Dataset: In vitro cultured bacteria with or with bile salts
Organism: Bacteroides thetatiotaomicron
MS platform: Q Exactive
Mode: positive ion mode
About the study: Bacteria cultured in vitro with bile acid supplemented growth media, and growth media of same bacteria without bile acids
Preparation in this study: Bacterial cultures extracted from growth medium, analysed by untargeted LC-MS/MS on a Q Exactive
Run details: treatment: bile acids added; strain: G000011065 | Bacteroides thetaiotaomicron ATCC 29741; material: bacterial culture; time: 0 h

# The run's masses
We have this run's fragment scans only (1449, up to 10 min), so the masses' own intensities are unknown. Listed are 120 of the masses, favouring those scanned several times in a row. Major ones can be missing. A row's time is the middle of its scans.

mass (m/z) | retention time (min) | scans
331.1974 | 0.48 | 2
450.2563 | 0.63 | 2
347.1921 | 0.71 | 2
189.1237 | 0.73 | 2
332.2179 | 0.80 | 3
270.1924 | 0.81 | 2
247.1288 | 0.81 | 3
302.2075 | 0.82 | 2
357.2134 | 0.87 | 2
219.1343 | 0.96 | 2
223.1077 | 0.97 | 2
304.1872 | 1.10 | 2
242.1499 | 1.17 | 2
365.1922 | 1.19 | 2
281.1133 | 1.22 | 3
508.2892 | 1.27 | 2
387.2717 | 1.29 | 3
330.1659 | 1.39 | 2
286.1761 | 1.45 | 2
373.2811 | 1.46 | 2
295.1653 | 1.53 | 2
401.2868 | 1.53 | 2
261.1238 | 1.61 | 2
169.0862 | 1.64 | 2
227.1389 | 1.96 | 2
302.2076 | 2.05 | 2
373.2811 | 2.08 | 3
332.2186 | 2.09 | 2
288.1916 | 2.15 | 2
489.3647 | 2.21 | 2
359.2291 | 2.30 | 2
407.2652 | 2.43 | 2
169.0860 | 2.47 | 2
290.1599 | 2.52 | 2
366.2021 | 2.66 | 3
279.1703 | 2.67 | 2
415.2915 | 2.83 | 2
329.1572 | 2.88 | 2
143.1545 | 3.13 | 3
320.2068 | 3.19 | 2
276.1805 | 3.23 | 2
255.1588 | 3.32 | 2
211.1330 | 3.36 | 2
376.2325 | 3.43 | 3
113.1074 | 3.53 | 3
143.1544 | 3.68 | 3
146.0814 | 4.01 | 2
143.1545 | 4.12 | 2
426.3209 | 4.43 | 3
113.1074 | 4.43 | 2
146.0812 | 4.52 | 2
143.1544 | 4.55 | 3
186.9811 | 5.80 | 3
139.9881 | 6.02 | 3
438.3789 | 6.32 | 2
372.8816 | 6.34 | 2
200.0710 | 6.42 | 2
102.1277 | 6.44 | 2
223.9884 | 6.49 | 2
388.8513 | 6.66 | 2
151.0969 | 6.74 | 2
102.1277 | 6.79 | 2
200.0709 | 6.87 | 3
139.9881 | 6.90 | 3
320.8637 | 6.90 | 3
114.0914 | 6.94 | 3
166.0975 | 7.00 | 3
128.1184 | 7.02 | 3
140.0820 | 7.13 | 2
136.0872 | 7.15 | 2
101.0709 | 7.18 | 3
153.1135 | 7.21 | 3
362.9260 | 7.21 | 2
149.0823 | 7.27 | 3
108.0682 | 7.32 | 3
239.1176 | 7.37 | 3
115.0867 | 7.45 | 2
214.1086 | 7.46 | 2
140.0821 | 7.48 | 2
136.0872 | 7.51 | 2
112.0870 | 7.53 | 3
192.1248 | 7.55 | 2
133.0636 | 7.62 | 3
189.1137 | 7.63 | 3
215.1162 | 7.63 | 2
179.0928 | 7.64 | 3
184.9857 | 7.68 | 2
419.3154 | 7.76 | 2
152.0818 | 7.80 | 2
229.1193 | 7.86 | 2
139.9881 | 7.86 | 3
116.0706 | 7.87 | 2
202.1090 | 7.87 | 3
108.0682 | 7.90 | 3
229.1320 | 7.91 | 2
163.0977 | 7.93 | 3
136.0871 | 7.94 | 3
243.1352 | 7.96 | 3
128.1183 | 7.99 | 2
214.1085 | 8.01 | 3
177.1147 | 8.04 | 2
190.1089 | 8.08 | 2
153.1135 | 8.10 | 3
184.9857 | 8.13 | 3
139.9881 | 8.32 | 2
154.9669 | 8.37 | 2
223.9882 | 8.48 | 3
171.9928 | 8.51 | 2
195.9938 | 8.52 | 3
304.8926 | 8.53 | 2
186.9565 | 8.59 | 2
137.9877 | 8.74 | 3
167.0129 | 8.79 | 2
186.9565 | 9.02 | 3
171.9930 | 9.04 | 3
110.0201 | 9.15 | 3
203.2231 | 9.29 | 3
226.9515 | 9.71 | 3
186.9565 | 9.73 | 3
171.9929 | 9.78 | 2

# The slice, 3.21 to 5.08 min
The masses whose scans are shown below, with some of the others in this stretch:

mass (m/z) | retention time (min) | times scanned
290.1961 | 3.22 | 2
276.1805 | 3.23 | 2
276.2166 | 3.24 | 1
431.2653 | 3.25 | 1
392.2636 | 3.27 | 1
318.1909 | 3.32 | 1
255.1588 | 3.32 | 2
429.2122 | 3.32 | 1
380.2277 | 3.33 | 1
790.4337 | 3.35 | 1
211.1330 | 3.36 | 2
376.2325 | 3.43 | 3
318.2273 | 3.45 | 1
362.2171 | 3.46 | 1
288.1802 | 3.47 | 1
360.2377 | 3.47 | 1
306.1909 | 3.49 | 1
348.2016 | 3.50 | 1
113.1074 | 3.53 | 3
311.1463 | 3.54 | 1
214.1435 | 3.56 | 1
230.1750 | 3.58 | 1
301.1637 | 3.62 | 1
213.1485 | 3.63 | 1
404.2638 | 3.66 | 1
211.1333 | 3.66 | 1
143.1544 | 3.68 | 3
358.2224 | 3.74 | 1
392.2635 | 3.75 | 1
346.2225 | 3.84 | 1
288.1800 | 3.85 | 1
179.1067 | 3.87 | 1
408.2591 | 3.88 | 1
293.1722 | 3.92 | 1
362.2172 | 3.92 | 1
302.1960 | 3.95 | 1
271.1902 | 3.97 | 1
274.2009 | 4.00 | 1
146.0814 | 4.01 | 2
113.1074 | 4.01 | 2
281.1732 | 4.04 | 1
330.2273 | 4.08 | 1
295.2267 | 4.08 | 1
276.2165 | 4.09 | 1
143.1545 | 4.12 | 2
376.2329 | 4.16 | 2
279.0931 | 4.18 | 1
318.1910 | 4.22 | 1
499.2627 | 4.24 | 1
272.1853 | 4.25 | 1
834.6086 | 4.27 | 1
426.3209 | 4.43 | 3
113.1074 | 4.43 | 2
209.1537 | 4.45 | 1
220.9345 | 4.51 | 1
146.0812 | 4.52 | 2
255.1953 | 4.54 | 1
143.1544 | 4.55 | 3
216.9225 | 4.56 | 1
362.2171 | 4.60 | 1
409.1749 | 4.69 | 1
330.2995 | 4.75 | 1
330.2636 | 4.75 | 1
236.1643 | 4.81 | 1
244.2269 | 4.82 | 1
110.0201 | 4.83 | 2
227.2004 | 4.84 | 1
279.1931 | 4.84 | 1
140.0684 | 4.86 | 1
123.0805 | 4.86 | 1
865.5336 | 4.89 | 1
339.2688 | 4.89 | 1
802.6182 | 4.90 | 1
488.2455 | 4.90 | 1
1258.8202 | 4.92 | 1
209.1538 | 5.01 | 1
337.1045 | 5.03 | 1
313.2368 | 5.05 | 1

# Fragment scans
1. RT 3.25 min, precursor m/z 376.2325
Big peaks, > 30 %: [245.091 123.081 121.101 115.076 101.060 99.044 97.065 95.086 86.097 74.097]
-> The ion is C18H34NO7+. Estimated probability 0.98.
Fragment ions:
  123.081 C8H11O+
  121.101 C9H13+
  115.076 C6H11O2+
  101.060 C5H9O2+
  99.044 C5H7O2+
  97.065 C6H9O+
  95.086 C7H11+

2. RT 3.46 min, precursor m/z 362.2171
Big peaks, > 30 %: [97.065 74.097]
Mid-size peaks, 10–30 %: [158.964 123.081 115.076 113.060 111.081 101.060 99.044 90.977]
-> The ion is C17H32NO7+. Estimated probability 0.98.
Fragment ions:
  123.081 C8H11O+
  115.076 C6H11O2+
  113.060 C6H9O2+
  111.081 C7H11O+
  101.060 C5H9O2+
  99.044 C5H7O2+
  97.065 C6H9O+

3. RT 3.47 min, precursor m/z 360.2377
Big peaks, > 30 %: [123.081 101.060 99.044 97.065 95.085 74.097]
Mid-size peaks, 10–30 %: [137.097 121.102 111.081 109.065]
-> The ion is C18H34NO6+. Estimated probability 0.93.
Fragment ions:
  137.097 C9H13O+
  123.081 C8H11O+
  121.102 C9H13+
  111.081 C7H11O+
  109.065 C7H9O+
  101.060 C5H9O2+
  99.044 C5H7O2+
  97.065 C6H9O+
  95.085 C7H11+

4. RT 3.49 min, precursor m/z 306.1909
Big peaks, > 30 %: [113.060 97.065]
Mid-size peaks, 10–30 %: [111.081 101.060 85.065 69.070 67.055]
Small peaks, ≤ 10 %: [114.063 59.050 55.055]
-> C14H28NO6+; most likely C14H24O6 as [M+NH4]+. No structure assigned. Estimated probability 0.96.
Fragment ions:
  113.060 C6H9O2+
  111.081 C7H11O+
  101.060 C5H9O2+
  97.065 C6H9O+
  85.065 C5H9O+
  69.070 C5H9+
  67.055 C5H7+
  59.050 C3H7O+
  55.055 C4H7+

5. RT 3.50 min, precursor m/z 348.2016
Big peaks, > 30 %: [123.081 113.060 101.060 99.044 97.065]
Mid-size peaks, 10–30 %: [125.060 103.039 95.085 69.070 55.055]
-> The ion is C16H30NO7+. Estimated probability 0.96.
Fragment ions:
  125.060 C7H9O2+
  123.081 C8H11O+
  113.060 C6H9O2+
  103.039 C4H7O3+
  101.060 C5H9O2+
  99.044 C5H7O2+
  97.065 C6H9O+
  95.085 C7H11+
  69.070 C5H9+
  55.055 C4H7+

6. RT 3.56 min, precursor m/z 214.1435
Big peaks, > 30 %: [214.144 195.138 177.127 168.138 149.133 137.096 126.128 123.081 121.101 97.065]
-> C11H20NO3+; most likely C11H19NO3 as [M+H]+. No structure assigned. Estimated probability 0.81.
Fragment ions:
  214.144 precursor
  168.138 C10H18NO+
  137.096 C9H13O+
  126.128 C8H16N+
  123.081 C8H11O+
  121.101 C9H13+
  97.065 C6H9O+

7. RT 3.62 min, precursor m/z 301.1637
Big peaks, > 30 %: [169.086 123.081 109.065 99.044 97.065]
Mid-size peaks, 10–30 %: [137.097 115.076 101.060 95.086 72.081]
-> The ion is C15H25O6+. Estimated probability 0.92.
Fragment ions:
  169.086 C9H13O3+
  137.097 C9H13O+
  123.081 C8H11O+
  115.076 C6H11O2+
  109.065 C7H9O+
  101.060 C5H9O2+
  99.044 C5H7O2+
  97.065 C6H9O+
  95.086 C7H11+

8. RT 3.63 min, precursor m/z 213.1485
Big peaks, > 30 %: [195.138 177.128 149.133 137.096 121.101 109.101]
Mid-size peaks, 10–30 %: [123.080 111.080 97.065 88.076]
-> The ion is C12H21O3+. Estimated probability 1.00.
Fragment ions:
  195.138 C12H19O2+
  177.128 C12H17O+
  149.133 C11H17+
  137.096 C9H13O+
  123.080 C8H11O+
  121.101 C9H13+
  111.080 C7H11O+
  109.101 C8H13+
  97.065 C6H9O+

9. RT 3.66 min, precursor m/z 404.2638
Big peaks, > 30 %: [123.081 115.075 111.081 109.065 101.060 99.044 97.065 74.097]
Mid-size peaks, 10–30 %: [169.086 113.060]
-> The ion is C20H38NO7+. Estimated probability 0.97.
Fragment ions:
  169.086 C9H13O3+
  123.081 C8H11O+
  115.075 C6H11O2+
  113.060 C6H9O2+
  111.081 C7H11O+
  109.065 C7H9O+
  101.060 C5H9O2+
  99.044 C5H7O2+
  97.065 C6H9O+

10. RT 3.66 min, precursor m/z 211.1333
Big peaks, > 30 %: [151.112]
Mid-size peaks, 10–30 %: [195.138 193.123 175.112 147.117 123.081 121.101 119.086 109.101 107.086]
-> The ion is C12H19O3+. Estimated probability 1.00.
Fragment ions:
  193.123 C12H17O2+
  175.112 C12H15O+
  151.112 C10H15O+
  147.117 C11H15+
  123.081 C8H11O+
  121.101 C9H13+
  119.086 C9H11+
  109.101 C8H13+
  107.086 C8H11+

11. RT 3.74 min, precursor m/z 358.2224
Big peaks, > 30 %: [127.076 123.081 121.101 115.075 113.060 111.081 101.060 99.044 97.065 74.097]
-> Tentative composition C18H32NO6+. Estimated probability 0.89.
Fragment ions:
  127.076 C7H11O2+
  123.081 C8H11O+
  121.101 C9H13+
  115.075 C6H11O2+
  113.060 C6H9O2+
  111.081 C7H11O+
  101.060 C5H9O2+
  99.044 C5H7O2+
  97.065 C6H9O+

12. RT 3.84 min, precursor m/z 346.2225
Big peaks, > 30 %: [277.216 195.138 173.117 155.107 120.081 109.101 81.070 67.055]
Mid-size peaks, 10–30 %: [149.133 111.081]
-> Tentative composition C17H32NO6+. Estimated probability 0.67.
Fragment ions:
  195.138 C12H19O2+
  173.117 C9H17O3+
  155.107 C9H15O2+
  149.133 C11H17+
  120.081 C8H10N+
  111.081 C7H11O+
  109.101 C8H13+
  81.070 C6H9+
  67.055 C5H7+

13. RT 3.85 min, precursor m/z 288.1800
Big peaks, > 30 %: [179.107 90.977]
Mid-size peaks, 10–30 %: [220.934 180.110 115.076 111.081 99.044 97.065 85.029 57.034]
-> C14H26NO5+; most likely C14H22O5 as [M+NH4]+. No structure assigned. Estimated probability 0.95.
Fragment ions:
  179.107 C11H15O2+
  115.076 C6H11O2+
  111.081 C7H11O+
  99.044 C5H7O2+
  97.065 C6H9O+
  85.029 C4H5O2+
  57.034 C3H5O+

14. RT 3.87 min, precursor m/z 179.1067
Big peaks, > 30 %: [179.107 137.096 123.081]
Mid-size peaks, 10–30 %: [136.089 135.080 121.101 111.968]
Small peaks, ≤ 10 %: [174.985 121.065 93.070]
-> The ion is C11H15O2+. Estimated probability 1.00.
Fragment ions:
  179.107 precursor
  137.096 C9H13O+
  136.089 C9H12O+•
  135.080 C9H11O+
  123.081 C8H11O+
  121.101 C9H13+
  121.065 C8H9O+
  93.070 C7H9+

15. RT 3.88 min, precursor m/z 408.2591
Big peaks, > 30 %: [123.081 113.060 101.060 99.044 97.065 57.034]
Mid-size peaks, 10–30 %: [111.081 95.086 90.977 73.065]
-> C19H38NO8+; most likely C19H34O8 as [M+NH4]+. No structure assigned. Estimated probability 0.93.
Fragment ions:
  123.081 C8H11O+
  113.060 C6H9O2+
  111.081 C7H11O+
  101.060 C5H9O2+
  99.044 C5H7O2+
  97.065 C6H9O+
  95.086 C7H11+
  73.065 C4H9O+
  57.034 C3H5O+

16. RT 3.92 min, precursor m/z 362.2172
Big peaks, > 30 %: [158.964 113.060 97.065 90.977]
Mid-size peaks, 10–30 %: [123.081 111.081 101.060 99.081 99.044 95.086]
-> C17H32NO7+; most likely C17H28O7 as [M+NH4]+. No structure assigned. Estimated probability 0.74.
Fragment ions:
  123.081 C8H11O+
  113.060 C6H9O2+
  111.081 C7H11O+
  101.060 C5H9O2+
  99.081 C6H11O+
  99.044 C5H7O2+
  97.065 C6H9O+
  95.086 C7H11+

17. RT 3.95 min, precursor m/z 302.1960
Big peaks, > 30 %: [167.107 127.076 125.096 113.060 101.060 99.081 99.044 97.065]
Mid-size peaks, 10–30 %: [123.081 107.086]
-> The ion is C15H28NO5+. Estimated probability 0.98.
Fragment ions:
  167.107 C10H15O2+
  127.076 C7H11O2+
  125.096 C8H13O+
  123.081 C8H11O+
  113.060 C6H9O2+
  107.086 C8H11+
  101.060 C5H9O2+
  99.081 C6H11O+
  99.044 C5H7O2+
  97.065 C6H9O+

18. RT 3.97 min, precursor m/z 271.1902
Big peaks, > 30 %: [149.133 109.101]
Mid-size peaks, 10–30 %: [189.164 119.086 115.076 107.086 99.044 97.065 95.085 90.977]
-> C15H27O4+; most likely C15H26O4 as [M+H]+. No structure assigned. Estimated probability 0.89.
Fragment ions:
  189.164 C14H21+
  149.133 C11H17+
  119.086 C9H11+
  115.076 C6H11O2+
  109.101 C8H13+
  107.086 C8H11+
  99.044 C5H7O2+
  97.065 C6H9O+
  95.085 C7H11+

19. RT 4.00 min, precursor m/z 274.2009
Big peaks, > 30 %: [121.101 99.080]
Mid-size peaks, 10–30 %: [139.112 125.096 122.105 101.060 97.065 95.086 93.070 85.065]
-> The ion is C14H28NO4+. Estimated probability 0.98.
Fragment ions:
  139.112 C9H15O+
  125.096 C8H13O+
  121.101 C9H13+
  101.060 C5H9O2+
  99.080 C6H11O+
  97.065 C6H9O+
  95.086 C7H11+
  93.070 C7H9+
  85.065 C5H9O+

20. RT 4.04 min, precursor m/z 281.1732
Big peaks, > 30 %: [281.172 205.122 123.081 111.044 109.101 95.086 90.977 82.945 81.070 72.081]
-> Tentative composition C14H26NaO4+. This ion alone may not settle the call. Estimated probability 0.60.
Fragment ions:
  281.172 precursor
  123.081 C8H11O+
  111.044 C6H7O2+
  109.101 C8H13+
  95.086 C7H11+
  81.070 C6H9+

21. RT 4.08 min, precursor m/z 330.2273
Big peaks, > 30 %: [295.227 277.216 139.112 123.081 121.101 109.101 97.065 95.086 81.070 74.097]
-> Small ions: 139.112 C9H15O+, 123.081 C8H11O+, 121.101 C9H13+, 109.101 C8H13+, 97.065 C6H9O+, 95.086 C7H11+, 81.070 C6H9+, 74.097 C4H12N+.

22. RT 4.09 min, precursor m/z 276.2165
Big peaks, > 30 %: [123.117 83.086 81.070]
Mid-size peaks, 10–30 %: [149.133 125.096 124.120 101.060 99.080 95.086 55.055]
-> C14H30NO4+; most likely C14H26O4 as [M+NH4]+. No structure assigned. Estimated probability 0.93.
Fragment ions:
  149.133 C11H17+
  125.096 C8H13O+
  123.117 C9H15+
  101.060 C5H9O2+
  99.080 C6H11O+
  95.086 C7H11+
  83.086 C6H11+
  81.070 C6H9+
  55.055 C4H7+

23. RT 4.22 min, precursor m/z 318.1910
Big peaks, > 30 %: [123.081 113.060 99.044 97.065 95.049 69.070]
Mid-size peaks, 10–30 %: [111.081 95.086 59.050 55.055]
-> The ion is C15H28NO6+. Estimated probability 0.96.
Fragment ions:
  123.081 C8H11O+
  113.060 C6H9O2+
  111.081 C7H11O+
  99.044 C5H7O2+
  97.065 C6H9O+
  95.086 C7H11+
  95.049 C6H7O+
  69.070 C5H9+
  59.050 C3H7O+
  55.055 C4H7+

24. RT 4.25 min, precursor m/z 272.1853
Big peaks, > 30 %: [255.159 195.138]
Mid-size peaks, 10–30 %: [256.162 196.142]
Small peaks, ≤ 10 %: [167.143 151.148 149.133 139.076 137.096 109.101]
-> The ion is C14H26NO4+. Estimated probability 1.00.
Fragment ions:
  255.159 C14H23O4+
  195.138 C12H19O2+
  151.148 C11H19+
  149.133 C11H17+
  139.076 C8H11O2+
  137.096 C9H13O+
  109.101 C8H13+

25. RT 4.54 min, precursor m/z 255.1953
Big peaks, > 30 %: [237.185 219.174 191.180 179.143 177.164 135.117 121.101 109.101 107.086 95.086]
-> The ion is C15H27O3+. Estimated probability 1.00.
Fragment ions:
  237.185 C15H25O2+
  219.174 C15H23O+
  191.180 C14H23+
  179.143 C12H19O+
  177.164 C13H21+
  135.117 C10H15+
  121.101 C9H13+
  109.101 C8H13+
  107.086 C8H11+
  95.086 C7H11+

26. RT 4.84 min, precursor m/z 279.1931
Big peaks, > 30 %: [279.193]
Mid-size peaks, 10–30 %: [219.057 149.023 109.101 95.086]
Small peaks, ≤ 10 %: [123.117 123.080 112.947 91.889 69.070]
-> Small ions: 123.117 C9H15+, 109.101 C8H13+, 95.086 C7H11+, 69.070 C5H9+.

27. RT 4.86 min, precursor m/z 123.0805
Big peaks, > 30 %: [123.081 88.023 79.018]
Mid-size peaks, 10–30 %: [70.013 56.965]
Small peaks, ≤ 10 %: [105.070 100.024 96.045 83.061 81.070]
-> C8H11O+; most likely C8H10O as [M+H]+. No structure assigned.

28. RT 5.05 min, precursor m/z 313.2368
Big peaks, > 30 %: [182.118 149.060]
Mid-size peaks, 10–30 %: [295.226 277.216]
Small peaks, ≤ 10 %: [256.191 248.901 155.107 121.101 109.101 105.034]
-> Tentative composition C18H33O4+. Estimated probability 0.86.
Fragment ions:
  295.226 C18H31O3+
  277.216 C18H29O2+
  155.107 C9H15O2+
  149.060 C9H9O2+
  121.101 C9H13+
  109.101 C8H13+
  105.034 C7H5O+

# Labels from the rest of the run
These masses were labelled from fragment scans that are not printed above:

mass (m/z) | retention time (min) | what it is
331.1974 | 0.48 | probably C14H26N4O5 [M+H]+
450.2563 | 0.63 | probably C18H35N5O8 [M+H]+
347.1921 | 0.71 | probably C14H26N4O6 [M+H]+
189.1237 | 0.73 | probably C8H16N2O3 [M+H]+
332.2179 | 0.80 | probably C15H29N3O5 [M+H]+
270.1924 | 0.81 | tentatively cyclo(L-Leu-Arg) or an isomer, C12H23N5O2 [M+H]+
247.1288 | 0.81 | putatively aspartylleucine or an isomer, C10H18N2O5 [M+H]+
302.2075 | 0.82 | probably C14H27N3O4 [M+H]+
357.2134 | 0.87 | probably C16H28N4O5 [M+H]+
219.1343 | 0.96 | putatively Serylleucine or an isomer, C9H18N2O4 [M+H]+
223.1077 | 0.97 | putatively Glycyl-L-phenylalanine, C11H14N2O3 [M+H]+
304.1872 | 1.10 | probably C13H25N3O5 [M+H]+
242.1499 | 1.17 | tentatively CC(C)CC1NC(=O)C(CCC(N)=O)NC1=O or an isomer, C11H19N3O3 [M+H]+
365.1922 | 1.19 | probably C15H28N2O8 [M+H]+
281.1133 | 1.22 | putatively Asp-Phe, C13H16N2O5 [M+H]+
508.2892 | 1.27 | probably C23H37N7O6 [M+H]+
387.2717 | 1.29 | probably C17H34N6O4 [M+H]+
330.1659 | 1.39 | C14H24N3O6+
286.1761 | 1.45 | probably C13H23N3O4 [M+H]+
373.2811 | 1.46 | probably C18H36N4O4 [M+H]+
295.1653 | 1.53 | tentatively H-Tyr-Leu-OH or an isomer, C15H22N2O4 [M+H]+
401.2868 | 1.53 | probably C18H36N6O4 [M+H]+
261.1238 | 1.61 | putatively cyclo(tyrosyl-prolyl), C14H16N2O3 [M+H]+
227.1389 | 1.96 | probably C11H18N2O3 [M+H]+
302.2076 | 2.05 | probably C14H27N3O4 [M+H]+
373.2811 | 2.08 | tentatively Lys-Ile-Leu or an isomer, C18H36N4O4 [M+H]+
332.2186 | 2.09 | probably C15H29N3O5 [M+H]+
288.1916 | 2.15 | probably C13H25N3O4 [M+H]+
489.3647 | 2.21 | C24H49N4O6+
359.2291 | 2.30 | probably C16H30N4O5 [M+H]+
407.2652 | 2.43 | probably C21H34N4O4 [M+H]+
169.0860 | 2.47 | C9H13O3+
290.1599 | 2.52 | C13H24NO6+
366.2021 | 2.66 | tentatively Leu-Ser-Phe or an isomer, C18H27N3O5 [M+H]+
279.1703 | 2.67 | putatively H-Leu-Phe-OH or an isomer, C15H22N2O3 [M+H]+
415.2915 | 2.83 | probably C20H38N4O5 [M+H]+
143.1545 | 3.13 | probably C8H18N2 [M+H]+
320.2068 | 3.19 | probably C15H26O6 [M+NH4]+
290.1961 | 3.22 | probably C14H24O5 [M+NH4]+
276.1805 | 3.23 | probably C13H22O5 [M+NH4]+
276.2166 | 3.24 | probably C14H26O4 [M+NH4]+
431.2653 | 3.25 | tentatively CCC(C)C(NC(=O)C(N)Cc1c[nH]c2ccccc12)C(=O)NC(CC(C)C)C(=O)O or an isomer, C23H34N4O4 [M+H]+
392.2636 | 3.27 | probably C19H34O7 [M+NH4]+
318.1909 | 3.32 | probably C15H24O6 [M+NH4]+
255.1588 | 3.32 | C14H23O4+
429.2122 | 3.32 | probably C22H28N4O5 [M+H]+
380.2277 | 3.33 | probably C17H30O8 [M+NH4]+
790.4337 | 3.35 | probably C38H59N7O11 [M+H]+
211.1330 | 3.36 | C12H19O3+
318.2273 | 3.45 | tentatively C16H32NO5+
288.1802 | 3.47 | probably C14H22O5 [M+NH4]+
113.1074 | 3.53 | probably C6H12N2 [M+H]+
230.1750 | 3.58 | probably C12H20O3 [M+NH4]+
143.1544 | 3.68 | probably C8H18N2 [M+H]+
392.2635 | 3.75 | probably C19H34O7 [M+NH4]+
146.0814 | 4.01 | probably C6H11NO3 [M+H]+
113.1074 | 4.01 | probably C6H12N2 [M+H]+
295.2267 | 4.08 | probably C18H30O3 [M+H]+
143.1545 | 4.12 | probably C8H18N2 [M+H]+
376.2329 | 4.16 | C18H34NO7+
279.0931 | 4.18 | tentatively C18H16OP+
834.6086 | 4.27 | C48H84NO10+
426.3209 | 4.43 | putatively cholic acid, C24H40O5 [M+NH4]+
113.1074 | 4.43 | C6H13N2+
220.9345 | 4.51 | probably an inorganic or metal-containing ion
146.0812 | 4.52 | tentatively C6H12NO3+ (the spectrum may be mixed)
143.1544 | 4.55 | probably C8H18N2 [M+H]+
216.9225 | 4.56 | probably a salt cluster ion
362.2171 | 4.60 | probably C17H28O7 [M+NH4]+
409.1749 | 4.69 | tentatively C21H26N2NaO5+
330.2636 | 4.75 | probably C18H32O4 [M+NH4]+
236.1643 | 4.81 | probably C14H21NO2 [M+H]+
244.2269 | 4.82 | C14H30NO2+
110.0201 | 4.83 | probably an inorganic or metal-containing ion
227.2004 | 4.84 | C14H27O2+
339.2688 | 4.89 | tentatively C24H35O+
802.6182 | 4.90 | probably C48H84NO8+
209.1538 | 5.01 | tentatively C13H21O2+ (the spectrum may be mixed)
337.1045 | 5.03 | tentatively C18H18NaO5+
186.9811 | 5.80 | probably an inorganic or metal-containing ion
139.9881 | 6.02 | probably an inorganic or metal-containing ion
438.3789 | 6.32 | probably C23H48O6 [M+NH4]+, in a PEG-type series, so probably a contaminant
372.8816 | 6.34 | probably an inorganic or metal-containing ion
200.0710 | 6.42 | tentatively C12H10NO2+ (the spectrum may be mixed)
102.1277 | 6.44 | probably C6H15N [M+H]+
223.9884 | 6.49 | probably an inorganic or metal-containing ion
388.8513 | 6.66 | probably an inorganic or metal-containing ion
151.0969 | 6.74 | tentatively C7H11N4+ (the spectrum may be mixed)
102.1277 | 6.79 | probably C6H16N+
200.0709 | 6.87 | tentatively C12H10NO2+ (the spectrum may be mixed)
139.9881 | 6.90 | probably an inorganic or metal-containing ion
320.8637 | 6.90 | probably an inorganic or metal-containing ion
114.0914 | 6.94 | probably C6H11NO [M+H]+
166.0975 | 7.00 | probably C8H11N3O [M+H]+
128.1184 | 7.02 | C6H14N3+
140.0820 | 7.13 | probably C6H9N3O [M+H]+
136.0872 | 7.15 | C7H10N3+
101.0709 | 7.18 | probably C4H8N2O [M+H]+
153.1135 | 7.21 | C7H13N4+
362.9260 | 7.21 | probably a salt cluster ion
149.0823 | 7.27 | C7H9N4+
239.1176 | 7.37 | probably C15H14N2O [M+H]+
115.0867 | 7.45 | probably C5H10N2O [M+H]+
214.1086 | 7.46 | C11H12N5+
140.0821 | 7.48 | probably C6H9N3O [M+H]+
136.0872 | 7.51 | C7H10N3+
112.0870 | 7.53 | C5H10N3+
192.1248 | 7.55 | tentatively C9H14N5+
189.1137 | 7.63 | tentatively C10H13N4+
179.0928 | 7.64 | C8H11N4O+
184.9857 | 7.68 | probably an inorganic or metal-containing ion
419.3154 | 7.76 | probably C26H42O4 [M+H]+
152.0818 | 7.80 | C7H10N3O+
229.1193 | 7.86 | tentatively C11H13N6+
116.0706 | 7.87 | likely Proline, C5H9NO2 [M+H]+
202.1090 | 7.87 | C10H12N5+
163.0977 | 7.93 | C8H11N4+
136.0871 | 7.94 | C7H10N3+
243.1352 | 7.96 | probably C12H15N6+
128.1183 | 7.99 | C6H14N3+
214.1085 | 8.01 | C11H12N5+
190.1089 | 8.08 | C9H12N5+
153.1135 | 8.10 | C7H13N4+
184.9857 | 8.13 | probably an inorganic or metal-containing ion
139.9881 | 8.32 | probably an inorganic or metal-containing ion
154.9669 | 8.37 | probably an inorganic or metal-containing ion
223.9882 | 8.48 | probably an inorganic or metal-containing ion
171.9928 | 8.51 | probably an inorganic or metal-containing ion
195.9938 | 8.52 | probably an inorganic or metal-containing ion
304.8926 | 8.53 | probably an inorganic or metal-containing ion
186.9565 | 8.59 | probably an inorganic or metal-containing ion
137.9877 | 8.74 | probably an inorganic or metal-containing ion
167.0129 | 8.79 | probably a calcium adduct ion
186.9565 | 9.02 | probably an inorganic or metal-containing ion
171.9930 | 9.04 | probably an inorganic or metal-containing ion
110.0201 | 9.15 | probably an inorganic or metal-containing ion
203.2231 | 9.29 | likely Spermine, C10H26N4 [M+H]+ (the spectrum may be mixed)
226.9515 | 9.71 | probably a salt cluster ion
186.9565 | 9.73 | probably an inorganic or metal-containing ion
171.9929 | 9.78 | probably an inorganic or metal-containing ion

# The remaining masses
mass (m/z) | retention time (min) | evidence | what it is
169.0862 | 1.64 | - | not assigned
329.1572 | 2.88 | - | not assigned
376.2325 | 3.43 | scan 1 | C18H34NO7+
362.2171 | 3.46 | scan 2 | C17H32NO7+
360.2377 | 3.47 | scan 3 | C18H34NO6+
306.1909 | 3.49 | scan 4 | probably C14H24O6 [M+NH4]+
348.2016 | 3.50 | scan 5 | C16H30NO7+
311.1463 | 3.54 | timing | probably [M+Na]+ of the molecule that gives 306.1909 (C14H24O6)
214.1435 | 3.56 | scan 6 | probably C11H19NO3 [M+H]+
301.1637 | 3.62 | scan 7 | C15H25O6+
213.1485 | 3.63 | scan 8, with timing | probably [M+H]+ of the molecule that gives 230.1750 (C12H20O3)
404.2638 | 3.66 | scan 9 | C20H38NO7+
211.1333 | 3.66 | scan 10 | C12H19O3+
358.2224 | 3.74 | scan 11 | tentatively C18H32NO6+
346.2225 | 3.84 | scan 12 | tentatively C17H32NO6+
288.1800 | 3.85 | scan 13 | probably C14H22O5 [M+NH4]+
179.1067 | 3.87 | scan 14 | C11H15O2+
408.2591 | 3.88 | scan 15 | probably C19H34O8 [M+NH4]+
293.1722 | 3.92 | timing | probably [M+Na]+ of the molecule that gives 271.1902 (C15H26O4)
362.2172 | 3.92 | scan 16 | probably C17H28O7 [M+NH4]+
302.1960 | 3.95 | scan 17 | C15H28NO5+
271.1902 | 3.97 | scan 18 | probably C15H26O4 [M+H]+
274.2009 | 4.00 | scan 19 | C14H28NO4+
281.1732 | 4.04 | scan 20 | tentatively C14H26NaO4+
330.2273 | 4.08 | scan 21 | not assigned
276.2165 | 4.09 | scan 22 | probably C14H26O4 [M+NH4]+
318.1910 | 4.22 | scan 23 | C15H28NO6+
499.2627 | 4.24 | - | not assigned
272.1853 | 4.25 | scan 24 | C14H26NO4+
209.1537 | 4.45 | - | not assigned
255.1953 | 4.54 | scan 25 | C15H27O3+
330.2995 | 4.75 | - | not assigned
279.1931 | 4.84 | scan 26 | not assigned
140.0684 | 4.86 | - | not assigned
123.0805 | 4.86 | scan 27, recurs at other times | probably C8H10O [M+H]+ (perhaps background, or a peak's tail)
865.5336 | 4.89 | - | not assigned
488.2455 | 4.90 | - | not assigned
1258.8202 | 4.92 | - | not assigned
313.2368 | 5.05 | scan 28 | tentatively C18H33O4+
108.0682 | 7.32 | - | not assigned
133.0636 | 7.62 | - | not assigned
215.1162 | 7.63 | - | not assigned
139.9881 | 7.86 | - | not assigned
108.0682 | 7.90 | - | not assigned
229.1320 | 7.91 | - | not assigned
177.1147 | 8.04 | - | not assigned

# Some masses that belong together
- At 3.49 min, 2 masses probably come from one molecule, C14H24O6: 306.1909 [M+NH4]+ and 311.1463 [M+Na]+.
- At 3.58 min, 2 masses probably come from one molecule, C12H20O3: 230.1750 [M+NH4]+ and 213.1485 [M+H]+.
- At 3.97 min, 2 masses probably come from one molecule, C15H26O4: 271.1902 [M+H]+ and 293.1722 [M+Na]+.